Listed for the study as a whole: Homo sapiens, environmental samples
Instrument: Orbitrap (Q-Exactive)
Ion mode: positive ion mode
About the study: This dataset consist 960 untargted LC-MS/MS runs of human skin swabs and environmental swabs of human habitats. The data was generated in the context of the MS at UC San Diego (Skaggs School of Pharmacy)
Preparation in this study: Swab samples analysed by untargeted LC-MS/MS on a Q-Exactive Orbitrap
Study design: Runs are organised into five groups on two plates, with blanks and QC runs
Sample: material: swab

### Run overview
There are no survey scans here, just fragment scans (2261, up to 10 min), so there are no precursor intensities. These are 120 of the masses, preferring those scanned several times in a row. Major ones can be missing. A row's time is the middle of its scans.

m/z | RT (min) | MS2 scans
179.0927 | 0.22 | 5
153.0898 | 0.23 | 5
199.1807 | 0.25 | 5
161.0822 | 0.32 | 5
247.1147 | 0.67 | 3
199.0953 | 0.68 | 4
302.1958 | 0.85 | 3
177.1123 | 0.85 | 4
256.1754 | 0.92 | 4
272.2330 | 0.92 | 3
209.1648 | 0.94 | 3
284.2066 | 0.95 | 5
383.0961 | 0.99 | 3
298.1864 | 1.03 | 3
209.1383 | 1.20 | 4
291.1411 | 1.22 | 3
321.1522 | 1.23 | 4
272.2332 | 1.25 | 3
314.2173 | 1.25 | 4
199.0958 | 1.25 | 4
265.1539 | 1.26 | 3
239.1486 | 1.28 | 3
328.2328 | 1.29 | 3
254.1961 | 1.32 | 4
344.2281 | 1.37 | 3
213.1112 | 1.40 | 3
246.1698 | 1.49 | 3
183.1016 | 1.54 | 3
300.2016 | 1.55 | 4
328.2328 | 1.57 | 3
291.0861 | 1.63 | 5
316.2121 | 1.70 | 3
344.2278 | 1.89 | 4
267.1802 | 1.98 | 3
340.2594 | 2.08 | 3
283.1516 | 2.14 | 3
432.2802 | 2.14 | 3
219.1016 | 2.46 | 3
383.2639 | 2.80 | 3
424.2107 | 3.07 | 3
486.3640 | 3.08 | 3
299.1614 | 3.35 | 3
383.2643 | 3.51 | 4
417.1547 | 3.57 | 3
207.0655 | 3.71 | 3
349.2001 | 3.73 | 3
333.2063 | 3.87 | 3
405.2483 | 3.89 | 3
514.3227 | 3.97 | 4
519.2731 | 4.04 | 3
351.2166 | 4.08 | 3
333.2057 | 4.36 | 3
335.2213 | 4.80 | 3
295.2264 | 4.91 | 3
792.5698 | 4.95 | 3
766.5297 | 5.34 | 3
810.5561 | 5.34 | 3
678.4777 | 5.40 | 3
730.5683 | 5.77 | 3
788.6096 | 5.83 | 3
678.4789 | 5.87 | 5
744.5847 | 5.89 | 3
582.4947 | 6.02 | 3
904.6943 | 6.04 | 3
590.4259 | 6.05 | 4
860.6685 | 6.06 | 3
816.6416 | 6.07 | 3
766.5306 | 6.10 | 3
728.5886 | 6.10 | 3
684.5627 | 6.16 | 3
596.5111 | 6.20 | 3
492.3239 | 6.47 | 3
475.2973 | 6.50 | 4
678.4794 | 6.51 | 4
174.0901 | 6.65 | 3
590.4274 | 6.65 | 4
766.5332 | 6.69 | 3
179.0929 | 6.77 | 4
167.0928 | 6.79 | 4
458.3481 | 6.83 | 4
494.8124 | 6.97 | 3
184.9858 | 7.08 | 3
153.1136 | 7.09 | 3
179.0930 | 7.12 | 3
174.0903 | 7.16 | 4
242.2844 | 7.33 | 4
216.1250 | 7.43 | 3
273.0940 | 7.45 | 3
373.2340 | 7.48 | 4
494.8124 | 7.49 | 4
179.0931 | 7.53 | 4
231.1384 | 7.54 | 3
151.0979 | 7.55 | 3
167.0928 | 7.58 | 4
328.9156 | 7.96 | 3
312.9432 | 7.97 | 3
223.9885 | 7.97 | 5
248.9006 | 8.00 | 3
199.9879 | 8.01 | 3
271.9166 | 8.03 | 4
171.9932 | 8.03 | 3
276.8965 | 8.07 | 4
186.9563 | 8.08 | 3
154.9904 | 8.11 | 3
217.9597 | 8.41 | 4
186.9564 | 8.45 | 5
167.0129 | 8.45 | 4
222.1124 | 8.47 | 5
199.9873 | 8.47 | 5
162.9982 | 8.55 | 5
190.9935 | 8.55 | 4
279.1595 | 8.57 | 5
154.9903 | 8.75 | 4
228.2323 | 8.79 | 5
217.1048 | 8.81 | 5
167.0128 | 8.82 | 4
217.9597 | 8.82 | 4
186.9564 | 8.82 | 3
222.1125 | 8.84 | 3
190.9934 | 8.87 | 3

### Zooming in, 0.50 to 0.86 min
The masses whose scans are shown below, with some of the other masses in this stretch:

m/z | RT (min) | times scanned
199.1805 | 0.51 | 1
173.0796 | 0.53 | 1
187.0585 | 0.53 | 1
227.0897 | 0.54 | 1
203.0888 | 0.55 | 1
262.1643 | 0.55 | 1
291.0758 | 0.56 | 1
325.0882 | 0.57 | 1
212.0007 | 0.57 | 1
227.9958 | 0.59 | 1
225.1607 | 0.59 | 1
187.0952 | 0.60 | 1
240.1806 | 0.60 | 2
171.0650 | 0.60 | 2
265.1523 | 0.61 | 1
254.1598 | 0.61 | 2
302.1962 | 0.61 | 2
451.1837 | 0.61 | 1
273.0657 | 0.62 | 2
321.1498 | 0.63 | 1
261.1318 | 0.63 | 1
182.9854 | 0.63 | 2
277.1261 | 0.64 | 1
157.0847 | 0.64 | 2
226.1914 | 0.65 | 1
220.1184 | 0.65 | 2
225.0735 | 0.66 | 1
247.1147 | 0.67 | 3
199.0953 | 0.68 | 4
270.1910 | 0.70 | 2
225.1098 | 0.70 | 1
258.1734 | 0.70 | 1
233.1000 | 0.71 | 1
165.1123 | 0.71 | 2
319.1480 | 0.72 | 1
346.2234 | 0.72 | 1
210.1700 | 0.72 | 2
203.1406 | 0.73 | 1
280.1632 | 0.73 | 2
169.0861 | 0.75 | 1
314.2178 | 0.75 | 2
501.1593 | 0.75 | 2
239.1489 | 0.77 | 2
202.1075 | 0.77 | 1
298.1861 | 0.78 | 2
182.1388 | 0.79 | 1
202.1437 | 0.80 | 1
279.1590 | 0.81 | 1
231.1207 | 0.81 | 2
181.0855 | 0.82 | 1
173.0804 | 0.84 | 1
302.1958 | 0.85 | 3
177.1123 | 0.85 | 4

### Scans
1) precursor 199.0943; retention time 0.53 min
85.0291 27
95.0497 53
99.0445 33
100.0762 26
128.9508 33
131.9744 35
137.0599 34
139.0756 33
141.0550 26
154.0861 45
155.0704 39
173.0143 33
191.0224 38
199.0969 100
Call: The ion is C10H15O4+.

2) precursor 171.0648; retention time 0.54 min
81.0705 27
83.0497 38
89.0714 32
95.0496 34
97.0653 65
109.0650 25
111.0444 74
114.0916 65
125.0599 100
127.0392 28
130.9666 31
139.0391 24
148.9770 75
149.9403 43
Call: The ion is C8H11O4+. Possibly formed in the source. Estimated probability 1.00.
Peak formulas, by exact mass: 81.0705 = C6H9+; 83.0497 = C5H7O+; 95.0496 = C6H7O+; 97.0653 = C6H9O+; 109.0650 = C7H9O+; 111.0444 = C6H7O2+; 125.0599 = C7H9O2+; 127.0392 = C6H7O3+; 139.0391 = C7H7O3+

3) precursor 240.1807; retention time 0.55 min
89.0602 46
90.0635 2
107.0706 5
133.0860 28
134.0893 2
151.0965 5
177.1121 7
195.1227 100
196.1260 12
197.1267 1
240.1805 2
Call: Likely 3,6,9,12-Tetraoxatetradecan-1-ol, CCOCCOCCOCCOCCO (C10H22O5, [M+NH4]+). Estimated probability 0.73. Class: Organooxygen compounds.
Peak formulas, by exact mass: 89.0602 = C4H9O2+; 107.0706 = C4H11O3+; 151.0965 = C6H15O4+; 177.1121 = C8H17O4+; 195.1227 = C8H19O5+; 240.1805 = C10H26NO5+ precursor
Candidates for C10H22O5 [M+NH4]+, with the chance of each: 3,6,9,12-Tetraoxatetradecan-1-ol, CCOCCOCCOCCOCCO, p=73%; none of these, p=27%

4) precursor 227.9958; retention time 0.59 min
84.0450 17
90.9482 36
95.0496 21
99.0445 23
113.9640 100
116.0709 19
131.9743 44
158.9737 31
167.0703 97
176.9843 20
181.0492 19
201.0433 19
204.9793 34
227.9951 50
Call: Likely iron adduct ion: FeC7H10NO4+. Estimated probability 0.77.

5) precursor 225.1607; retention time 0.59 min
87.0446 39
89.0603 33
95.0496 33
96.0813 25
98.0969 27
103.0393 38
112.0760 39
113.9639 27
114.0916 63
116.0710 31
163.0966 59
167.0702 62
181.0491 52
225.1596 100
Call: Tentative composition C12H21N2O2+.

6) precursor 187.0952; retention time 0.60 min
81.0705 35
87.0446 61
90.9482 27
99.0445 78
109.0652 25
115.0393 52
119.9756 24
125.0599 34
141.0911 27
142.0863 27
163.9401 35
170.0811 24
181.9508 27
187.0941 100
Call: Mass differences fit CH2O2 to 141.0911. By mass alone: 142.0863 C7H12NO2+, 141.0911 C8H13O2+, 125.0599 C7H9O2+, 115.0393 C5H7O3+, 109.0652 C7H9O+, 99.0445 C5H7O2+, 87.0446 C4H7O2+, 81.0705 C6H9+. No formula scored well. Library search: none.

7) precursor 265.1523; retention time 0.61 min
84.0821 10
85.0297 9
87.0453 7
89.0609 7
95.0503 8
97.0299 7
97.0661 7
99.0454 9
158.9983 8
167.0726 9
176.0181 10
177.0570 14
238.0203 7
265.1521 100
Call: The ion is C12H22N2NaO3+. Another ion of the same compound would help confirm this.

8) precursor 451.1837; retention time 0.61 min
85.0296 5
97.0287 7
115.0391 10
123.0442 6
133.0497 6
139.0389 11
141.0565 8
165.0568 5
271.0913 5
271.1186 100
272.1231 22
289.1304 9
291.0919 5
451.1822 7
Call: By mass alone: 123.0442 C7H7O2+, 115.0391 C5H7O3+, 97.0287 C5H5O2+. No formula scored well. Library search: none.

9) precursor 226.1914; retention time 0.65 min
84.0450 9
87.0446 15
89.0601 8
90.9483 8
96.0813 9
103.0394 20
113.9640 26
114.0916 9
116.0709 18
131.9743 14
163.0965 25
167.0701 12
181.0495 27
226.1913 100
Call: The ion is C12H24N3O+. A better scan would help confirm this. Much of the strong signal is not assigned to this ion.

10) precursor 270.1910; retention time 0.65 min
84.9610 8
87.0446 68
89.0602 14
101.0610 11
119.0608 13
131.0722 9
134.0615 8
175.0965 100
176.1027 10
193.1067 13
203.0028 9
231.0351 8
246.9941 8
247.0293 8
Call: C11H28NO6+; most likely C11H24O6 as [M+NH4]+. No structure assigned. A better scan would help confirm this. Estimated probability 0.74.
Peak formulas, by exact mass: 87.0446 = C4H7O2+; 89.0602 = C4H9O2+; 175.0965 = C8H15O4+; 193.1067 = C8H17O5+

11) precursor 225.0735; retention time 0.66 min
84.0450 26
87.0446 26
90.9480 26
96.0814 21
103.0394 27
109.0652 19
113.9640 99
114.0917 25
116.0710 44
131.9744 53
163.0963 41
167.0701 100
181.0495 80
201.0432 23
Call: The ion is C9H14NaO5+. Another ion of the same compound would help confirm this. Much of the strong signal is not assigned to this ion.

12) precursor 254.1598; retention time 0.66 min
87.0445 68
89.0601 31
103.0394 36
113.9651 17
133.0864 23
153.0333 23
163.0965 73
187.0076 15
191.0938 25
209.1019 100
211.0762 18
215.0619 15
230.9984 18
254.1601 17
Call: C10H24NO6+; most likely C10H20O6 as [M+NH4]+. No structure assigned. Estimated probability 0.77.
Peak formulas, by exact mass: 87.0445 = C4H7O2+; 89.0601 = C4H9O2+; 103.0394 = C4H7O3+; 163.0965 = C7H15O4+; 209.1019 = C8H17O6+; 254.1601 = C10H24NO6+ precursor

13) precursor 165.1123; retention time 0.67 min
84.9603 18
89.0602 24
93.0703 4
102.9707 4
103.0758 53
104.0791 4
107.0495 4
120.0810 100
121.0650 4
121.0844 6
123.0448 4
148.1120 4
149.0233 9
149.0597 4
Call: By mass alone: 120.0810 C8H10N+, 103.0758 C5H11O2+, 89.0602 C4H9O2+. No formula scored well. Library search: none.

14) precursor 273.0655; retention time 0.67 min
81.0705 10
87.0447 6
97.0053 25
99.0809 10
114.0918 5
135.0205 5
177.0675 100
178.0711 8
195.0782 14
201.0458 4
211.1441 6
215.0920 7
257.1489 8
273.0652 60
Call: By mass alone: 114.0918 C6H12NO+, 99.0809 C6H11O+, 87.0447 C4H7O2+, 81.0705 C6H9+. No formula scored well. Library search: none.

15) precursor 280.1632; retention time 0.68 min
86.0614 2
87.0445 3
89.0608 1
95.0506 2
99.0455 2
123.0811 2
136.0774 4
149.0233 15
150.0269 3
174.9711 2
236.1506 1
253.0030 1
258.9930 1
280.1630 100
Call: By mass alone: 123.0811 C8H11O+, 87.0445 C4H7O2+. No formula scored well. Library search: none.

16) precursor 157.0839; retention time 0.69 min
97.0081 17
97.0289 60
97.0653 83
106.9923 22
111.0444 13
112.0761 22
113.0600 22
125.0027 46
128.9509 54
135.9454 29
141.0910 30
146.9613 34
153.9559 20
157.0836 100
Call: Tentative composition C6H14NaO3+. This spectrum alone may not be enough to confirm it. Much of the strong signal is not assigned to this ion.

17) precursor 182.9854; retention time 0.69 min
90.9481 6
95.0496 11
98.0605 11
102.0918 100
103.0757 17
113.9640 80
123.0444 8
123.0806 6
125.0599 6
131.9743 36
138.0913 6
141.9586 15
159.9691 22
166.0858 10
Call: Likely iron adduct ion: FeC5H7N2O2+. Estimated probability 0.70.

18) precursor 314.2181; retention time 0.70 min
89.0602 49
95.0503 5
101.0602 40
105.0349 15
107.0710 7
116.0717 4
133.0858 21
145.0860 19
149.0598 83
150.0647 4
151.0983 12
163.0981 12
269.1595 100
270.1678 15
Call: Tentative composition C13H32NO7+. Estimated probability 0.70.
Peak formulas, by exact mass: 89.0602 = C4H9O2+; 95.0503 = C6H7O+; 101.0602 = C5H9O2+; 107.0710 = C4H11O3+; 145.0860 = C7H13O3+; 149.0598 = C9H9O2+; 269.1595 = C11H25O7+

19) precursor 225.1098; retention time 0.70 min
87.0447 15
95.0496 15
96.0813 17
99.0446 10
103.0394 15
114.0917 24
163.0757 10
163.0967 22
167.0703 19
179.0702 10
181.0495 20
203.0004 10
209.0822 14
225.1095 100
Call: C10H18NaO4+; most likely C10H18O4 as [M+Na]+. No structure assigned.

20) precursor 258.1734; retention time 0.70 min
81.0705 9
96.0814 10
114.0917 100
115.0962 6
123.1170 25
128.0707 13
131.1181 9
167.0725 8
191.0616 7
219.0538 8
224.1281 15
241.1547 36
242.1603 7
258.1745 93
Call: By mass alone: 123.1170 C9H15+, 96.0814 C6H10N+, 81.0705 C6H9+. No formula scored well. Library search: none.

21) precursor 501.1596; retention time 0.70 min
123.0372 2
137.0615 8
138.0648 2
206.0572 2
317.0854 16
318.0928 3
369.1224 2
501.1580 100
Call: [M+Na]+ of C20H30O13; a weak lead is COc1cc(OC)c(OC2OC(COC3OCC(O)(CO)C3O)C(O)C(O)C2O)c(OC)c1 or something close to it. Estimated probability 0.50. Class: Organooxygen compounds.
Peak formulas, by exact mass: 206.0572 = C11H10O4+•; 317.0854 = C11H18NaO9+; 501.1580 = C20H30NaO13+ precursor

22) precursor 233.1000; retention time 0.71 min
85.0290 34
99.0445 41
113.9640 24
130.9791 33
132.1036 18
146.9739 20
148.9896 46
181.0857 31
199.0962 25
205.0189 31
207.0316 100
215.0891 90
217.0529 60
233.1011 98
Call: Mass differences fit H2O to 215.0891. No formula scored well. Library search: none.

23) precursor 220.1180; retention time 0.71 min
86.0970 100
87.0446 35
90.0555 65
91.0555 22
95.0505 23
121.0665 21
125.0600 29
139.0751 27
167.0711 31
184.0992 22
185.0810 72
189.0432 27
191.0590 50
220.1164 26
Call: Tentative composition C9H18NO5+. Estimated probability 0.87.
Peak formulas, by exact mass: 86.0970 = C5H12N+; 87.0446 = C4H7O2+; 90.0555 = C3H8NO2+; 125.0600 = C7H9O2+; 139.0751 = C8H11O2+; 167.0711 = C9H11O3+; 185.0810 = C9H13O4+; 220.1164 = C9H18NO5+ precursor

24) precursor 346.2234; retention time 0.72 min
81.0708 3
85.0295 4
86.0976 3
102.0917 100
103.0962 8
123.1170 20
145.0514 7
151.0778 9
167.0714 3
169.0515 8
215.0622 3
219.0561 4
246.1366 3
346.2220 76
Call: C17H32NO6+; most likely C17H31NO6 as [M+H]+. No structure assigned. A better scan would help confirm this. Estimated probability 0.91.
Peak formulas, by exact mass: 102.0917 = C5H12NO+; 123.1170 = C9H15+; 346.2220 = C17H32NO6+ precursor
Candidates for C17H31NO6 [M+H]+, with the chance of each: CC1(C)CC(O)CC(C)(C)N1CCOC(=O)CCC(=O)OCCO (in silico), p=15%; COC(=O)CC(OCCN1C(C)(C)CC(O)CC1(C)C)C(=O)OC, p=4%; none of these, p=81%

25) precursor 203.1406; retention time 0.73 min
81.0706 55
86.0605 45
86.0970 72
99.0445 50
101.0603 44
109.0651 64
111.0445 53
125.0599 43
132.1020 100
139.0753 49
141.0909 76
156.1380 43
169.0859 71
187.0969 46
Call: By mass alone: 132.1020 C6H14NO2+, 109.0651 C7H9O+, 101.0603 C5H9O2+, 99.0445 C5H7O2+, 86.0970 C5H12N+, 86.0605 C4H8NO+, 81.0706 C6H9+. No formula scored well. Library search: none.

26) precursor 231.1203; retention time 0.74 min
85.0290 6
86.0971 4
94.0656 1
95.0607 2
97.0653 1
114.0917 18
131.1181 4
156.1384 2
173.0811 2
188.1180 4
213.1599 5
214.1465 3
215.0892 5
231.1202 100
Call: By mass alone: 114.0917 C6H12NO+, 95.0607 C5H7N2+, 94.0656 C6H8N+. Tentative formulas, best first: C7H15N6O3+ 0.09. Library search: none.

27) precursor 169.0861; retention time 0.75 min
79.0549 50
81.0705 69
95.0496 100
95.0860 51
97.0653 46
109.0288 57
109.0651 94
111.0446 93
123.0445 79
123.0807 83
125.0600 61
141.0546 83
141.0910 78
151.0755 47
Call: The ion is C9H13O3+. Estimated probability 1.00.
Peak formulas, by exact mass: 79.0549 = C6H7+; 81.0705 = C6H9+; 95.0496 = C6H7O+; 95.0860 = C7H11+; 97.0653 = C6H9O+; 109.0288 = C6H5O2+; 109.0651 = C7H9O+; 111.0446 = C6H7O2+; 123.0445 = C7H7O2+; 123.0807 = C8H11O+; 125.0600 = C7H9O2+; 141.0546 = C7H9O3+; 141.0910 = C8H13O2+; 151.0755 = C9H11O2+

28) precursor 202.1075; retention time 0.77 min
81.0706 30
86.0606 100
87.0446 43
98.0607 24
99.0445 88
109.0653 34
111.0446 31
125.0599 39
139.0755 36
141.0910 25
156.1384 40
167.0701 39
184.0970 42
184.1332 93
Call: [M+H]+ of C9H15NO4; best candidate, uncertain: 4-(4-oxopentanoylamino)butanoic acid, CC(=O)CCC(=O)NCCCC(=O)O. Estimated probability 0.69.
Peak formulas, by exact mass: 81.0706 = C6H9+; 86.0606 = C4H8NO+; 87.0446 = C4H7O2+; 98.0607 = C5H8NO+; 99.0445 = C5H7O2+; 109.0653 = C7H9O+; 111.0446 = C6H7O2+; 125.0599 = C7H9O2+; 139.0755 = C8H11O2+; 141.0910 = C8H13O2+; 167.0701 = C9H11O3+; 184.0970 = C9H14NO3+
Candidates for C9H15NO4 [M+H]+, with the chance of each: 4-(4-oxopentanoylamino)butanoic acid, CC(=O)CCC(=O)NCCCC(=O)O, p=69%; none of these, p=31%

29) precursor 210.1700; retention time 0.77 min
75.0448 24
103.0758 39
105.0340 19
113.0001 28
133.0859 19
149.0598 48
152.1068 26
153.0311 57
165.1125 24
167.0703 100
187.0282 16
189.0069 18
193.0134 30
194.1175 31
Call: Mass differences fit C2H7N to 165.1125. No formula scored well. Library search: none.

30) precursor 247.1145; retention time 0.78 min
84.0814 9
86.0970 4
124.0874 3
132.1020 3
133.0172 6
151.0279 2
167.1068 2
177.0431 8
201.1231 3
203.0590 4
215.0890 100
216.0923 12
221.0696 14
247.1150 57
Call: Tentative composition C9H20NaO6+. A better scan would help confirm this. Estimated probability 0.74.
Peak formulas, by exact mass: 215.0890 = C8H16NaO5+; 247.1150 = C9H20NaO6+ precursor

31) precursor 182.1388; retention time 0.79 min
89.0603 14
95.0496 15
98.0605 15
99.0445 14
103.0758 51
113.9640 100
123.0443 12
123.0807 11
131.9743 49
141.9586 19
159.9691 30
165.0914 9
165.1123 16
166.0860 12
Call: The ion is C7H20NO4+. Much of the strong signal is not assigned to this ion.

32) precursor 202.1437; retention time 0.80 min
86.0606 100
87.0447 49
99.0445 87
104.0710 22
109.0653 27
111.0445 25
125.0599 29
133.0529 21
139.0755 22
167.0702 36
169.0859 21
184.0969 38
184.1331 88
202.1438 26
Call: C10H20NO3+; most likely C10H19NO3 as [M+H]+. No structure assigned. Estimated probability 0.95.
Peak formulas, by exact mass: 86.0606 = C4H8NO+; 87.0447 = C4H7O2+; 99.0445 = C5H7O2+; 104.0710 = C4H10NO2+; 109.0653 = C7H9O+; 111.0445 = C6H7O2+; 125.0599 = C7H9O2+; 139.0755 = C8H11O2+; 184.1331 = C10H18NO2+; 202.1438 = C10H20NO3+ precursor

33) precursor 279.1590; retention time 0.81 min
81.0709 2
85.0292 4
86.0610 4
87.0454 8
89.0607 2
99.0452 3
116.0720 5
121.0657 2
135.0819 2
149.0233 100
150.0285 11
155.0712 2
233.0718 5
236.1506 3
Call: C16H23O4+; most likely C16H22O4 as [M+H]+. No structure assigned. Estimated probability 0.97. Class: Benzene and substituted derivatives.
Peak formulas, by exact mass: 149.0233 = C8H5O3+
Candidates for C16H22O4 [M+H]+, with the chance of each: Diisobutyl phthalate, CC(C)COC(=O)c1ccccc1C(=O)OCC(C)C, p=7%; Octyl hydrogen phthalate, CCCCCCCCOC(=O)c1ccccc1C(=O)O, p=5%; Dibutyl phthalate, CCCCOC(=O)c1ccccc1C(=O)OCCCC, p=4%; none of these, p=84%

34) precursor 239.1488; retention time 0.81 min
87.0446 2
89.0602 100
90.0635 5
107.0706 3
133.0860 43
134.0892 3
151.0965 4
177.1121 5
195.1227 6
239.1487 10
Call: The ion is C10H23O6+. Estimated probability 1.00. Class: Organooxygen compounds. Possibly formed in the source.
Peak formulas, by exact mass: 89.0602 = C4H9O2+; 177.1121 = C8H17O4+; 195.1227 = C8H19O5+; 239.1487 = C10H23O6+ precursor

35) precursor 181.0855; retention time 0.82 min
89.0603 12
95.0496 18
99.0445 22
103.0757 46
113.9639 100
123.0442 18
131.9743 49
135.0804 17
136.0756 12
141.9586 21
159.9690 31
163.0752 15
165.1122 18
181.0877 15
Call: Tentative composition C10H13O3+. Much of the strong signal is not assigned to this ion.

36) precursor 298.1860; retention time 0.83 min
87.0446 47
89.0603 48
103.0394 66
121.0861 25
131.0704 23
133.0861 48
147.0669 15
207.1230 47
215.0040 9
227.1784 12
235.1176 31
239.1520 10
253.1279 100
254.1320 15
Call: C12H28NO7+; most likely C12H24O7 as [M+NH4]+. No structure assigned. Estimated probability 0.95.
Peak formulas, by exact mass: 87.0446 = C4H7O2+; 89.0603 = C4H9O2+; 103.0394 = C4H7O3+; 121.0861 = C5H13O3+; 131.0704 = C6H11O3+; 207.1230 = C9H19O5+; 235.1176 = C10H19O6+; 253.1279 = C10H21O7+
Candidates for C12H24O7 [M+NH4]+, with the chance of each: CCOC(=O)COCCOCCOCCOCCO, p=48%; none of these, p=52%

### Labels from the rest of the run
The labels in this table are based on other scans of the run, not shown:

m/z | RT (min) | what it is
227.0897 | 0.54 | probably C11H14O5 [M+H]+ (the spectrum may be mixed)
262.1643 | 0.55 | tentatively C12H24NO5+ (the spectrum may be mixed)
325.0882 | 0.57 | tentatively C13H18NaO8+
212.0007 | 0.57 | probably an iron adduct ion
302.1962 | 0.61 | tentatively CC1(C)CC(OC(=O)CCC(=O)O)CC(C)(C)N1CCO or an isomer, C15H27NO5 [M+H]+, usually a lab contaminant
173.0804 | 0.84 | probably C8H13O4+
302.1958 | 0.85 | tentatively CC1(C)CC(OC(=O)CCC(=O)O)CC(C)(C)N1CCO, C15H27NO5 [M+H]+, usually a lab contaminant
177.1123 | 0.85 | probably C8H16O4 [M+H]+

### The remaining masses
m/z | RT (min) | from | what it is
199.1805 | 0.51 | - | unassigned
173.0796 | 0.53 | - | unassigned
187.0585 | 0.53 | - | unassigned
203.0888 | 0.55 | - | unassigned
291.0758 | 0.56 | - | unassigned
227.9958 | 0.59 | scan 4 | probably an iron adduct ion
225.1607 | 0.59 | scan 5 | tentatively C12H21N2O2+
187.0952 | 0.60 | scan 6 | unassigned
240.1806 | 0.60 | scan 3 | likely 3,6,9,12-Tetraoxatetradecan-1-ol, C10H22O5 [M+NH4]+, usually a lab contaminant
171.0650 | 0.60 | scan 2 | C8H11O4+
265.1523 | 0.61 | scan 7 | probably C12H22N2NaO3+
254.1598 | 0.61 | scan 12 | probably C10H20O6 [M+NH4]+
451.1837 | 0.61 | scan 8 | unassigned
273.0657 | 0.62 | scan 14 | unassigned
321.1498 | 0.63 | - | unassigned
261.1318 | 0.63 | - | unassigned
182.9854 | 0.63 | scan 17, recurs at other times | probably an iron adduct ion (perhaps background, or a peak's tail)
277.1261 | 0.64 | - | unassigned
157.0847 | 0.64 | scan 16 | tentatively C6H14NaO3+ (the spectrum may be mixed)
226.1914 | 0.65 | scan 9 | probably C12H24N3O+ (the spectrum may be mixed)
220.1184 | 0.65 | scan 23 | tentatively C9H18NO5+
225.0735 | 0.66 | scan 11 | probably C9H14NaO5+ (the spectrum may be mixed)
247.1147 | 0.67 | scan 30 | tentatively C9H20NaO6+
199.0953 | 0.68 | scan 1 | probably C10H15O4+
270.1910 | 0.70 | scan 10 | probably C11H24O6 [M+NH4]+
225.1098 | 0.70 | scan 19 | probably C10H18O4 [M+Na]+
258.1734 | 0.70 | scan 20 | unassigned
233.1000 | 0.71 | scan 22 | unassigned
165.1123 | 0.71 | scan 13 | unassigned
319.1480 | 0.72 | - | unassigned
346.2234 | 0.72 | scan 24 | probably C17H31NO6 [M+H]+
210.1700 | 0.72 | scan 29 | unassigned
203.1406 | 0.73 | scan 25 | unassigned
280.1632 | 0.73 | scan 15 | unassigned
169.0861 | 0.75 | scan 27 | C9H13O3+
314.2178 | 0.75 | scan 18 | tentatively C13H32NO7+
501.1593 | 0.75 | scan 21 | tentatively COc1cc(OC)c(OC2OC(COC3OCC(O)(CO)C3O)C(O)C(O)C2O)c(OC)c1 or an isomer, C20H30O13 [M+Na]+
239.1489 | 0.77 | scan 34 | C10H23O6+
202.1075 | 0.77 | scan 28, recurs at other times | tentatively 4-(4-oxopentanoylamino)butanoic acid, C9H15NO4 [M+H]+ (perhaps background, or a peak's tail)
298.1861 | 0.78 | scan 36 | probably C12H24O7 [M+NH4]+
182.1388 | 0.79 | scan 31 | probably C7H20NO4+ (the spectrum may be mixed)
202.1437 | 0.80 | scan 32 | probably C10H19NO3 [M+H]+
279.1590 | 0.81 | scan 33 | probably C16H22O4 [M+H]+
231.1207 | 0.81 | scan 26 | unassigned
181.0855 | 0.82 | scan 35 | tentatively C10H13O3+ (the spectrum may be mixed)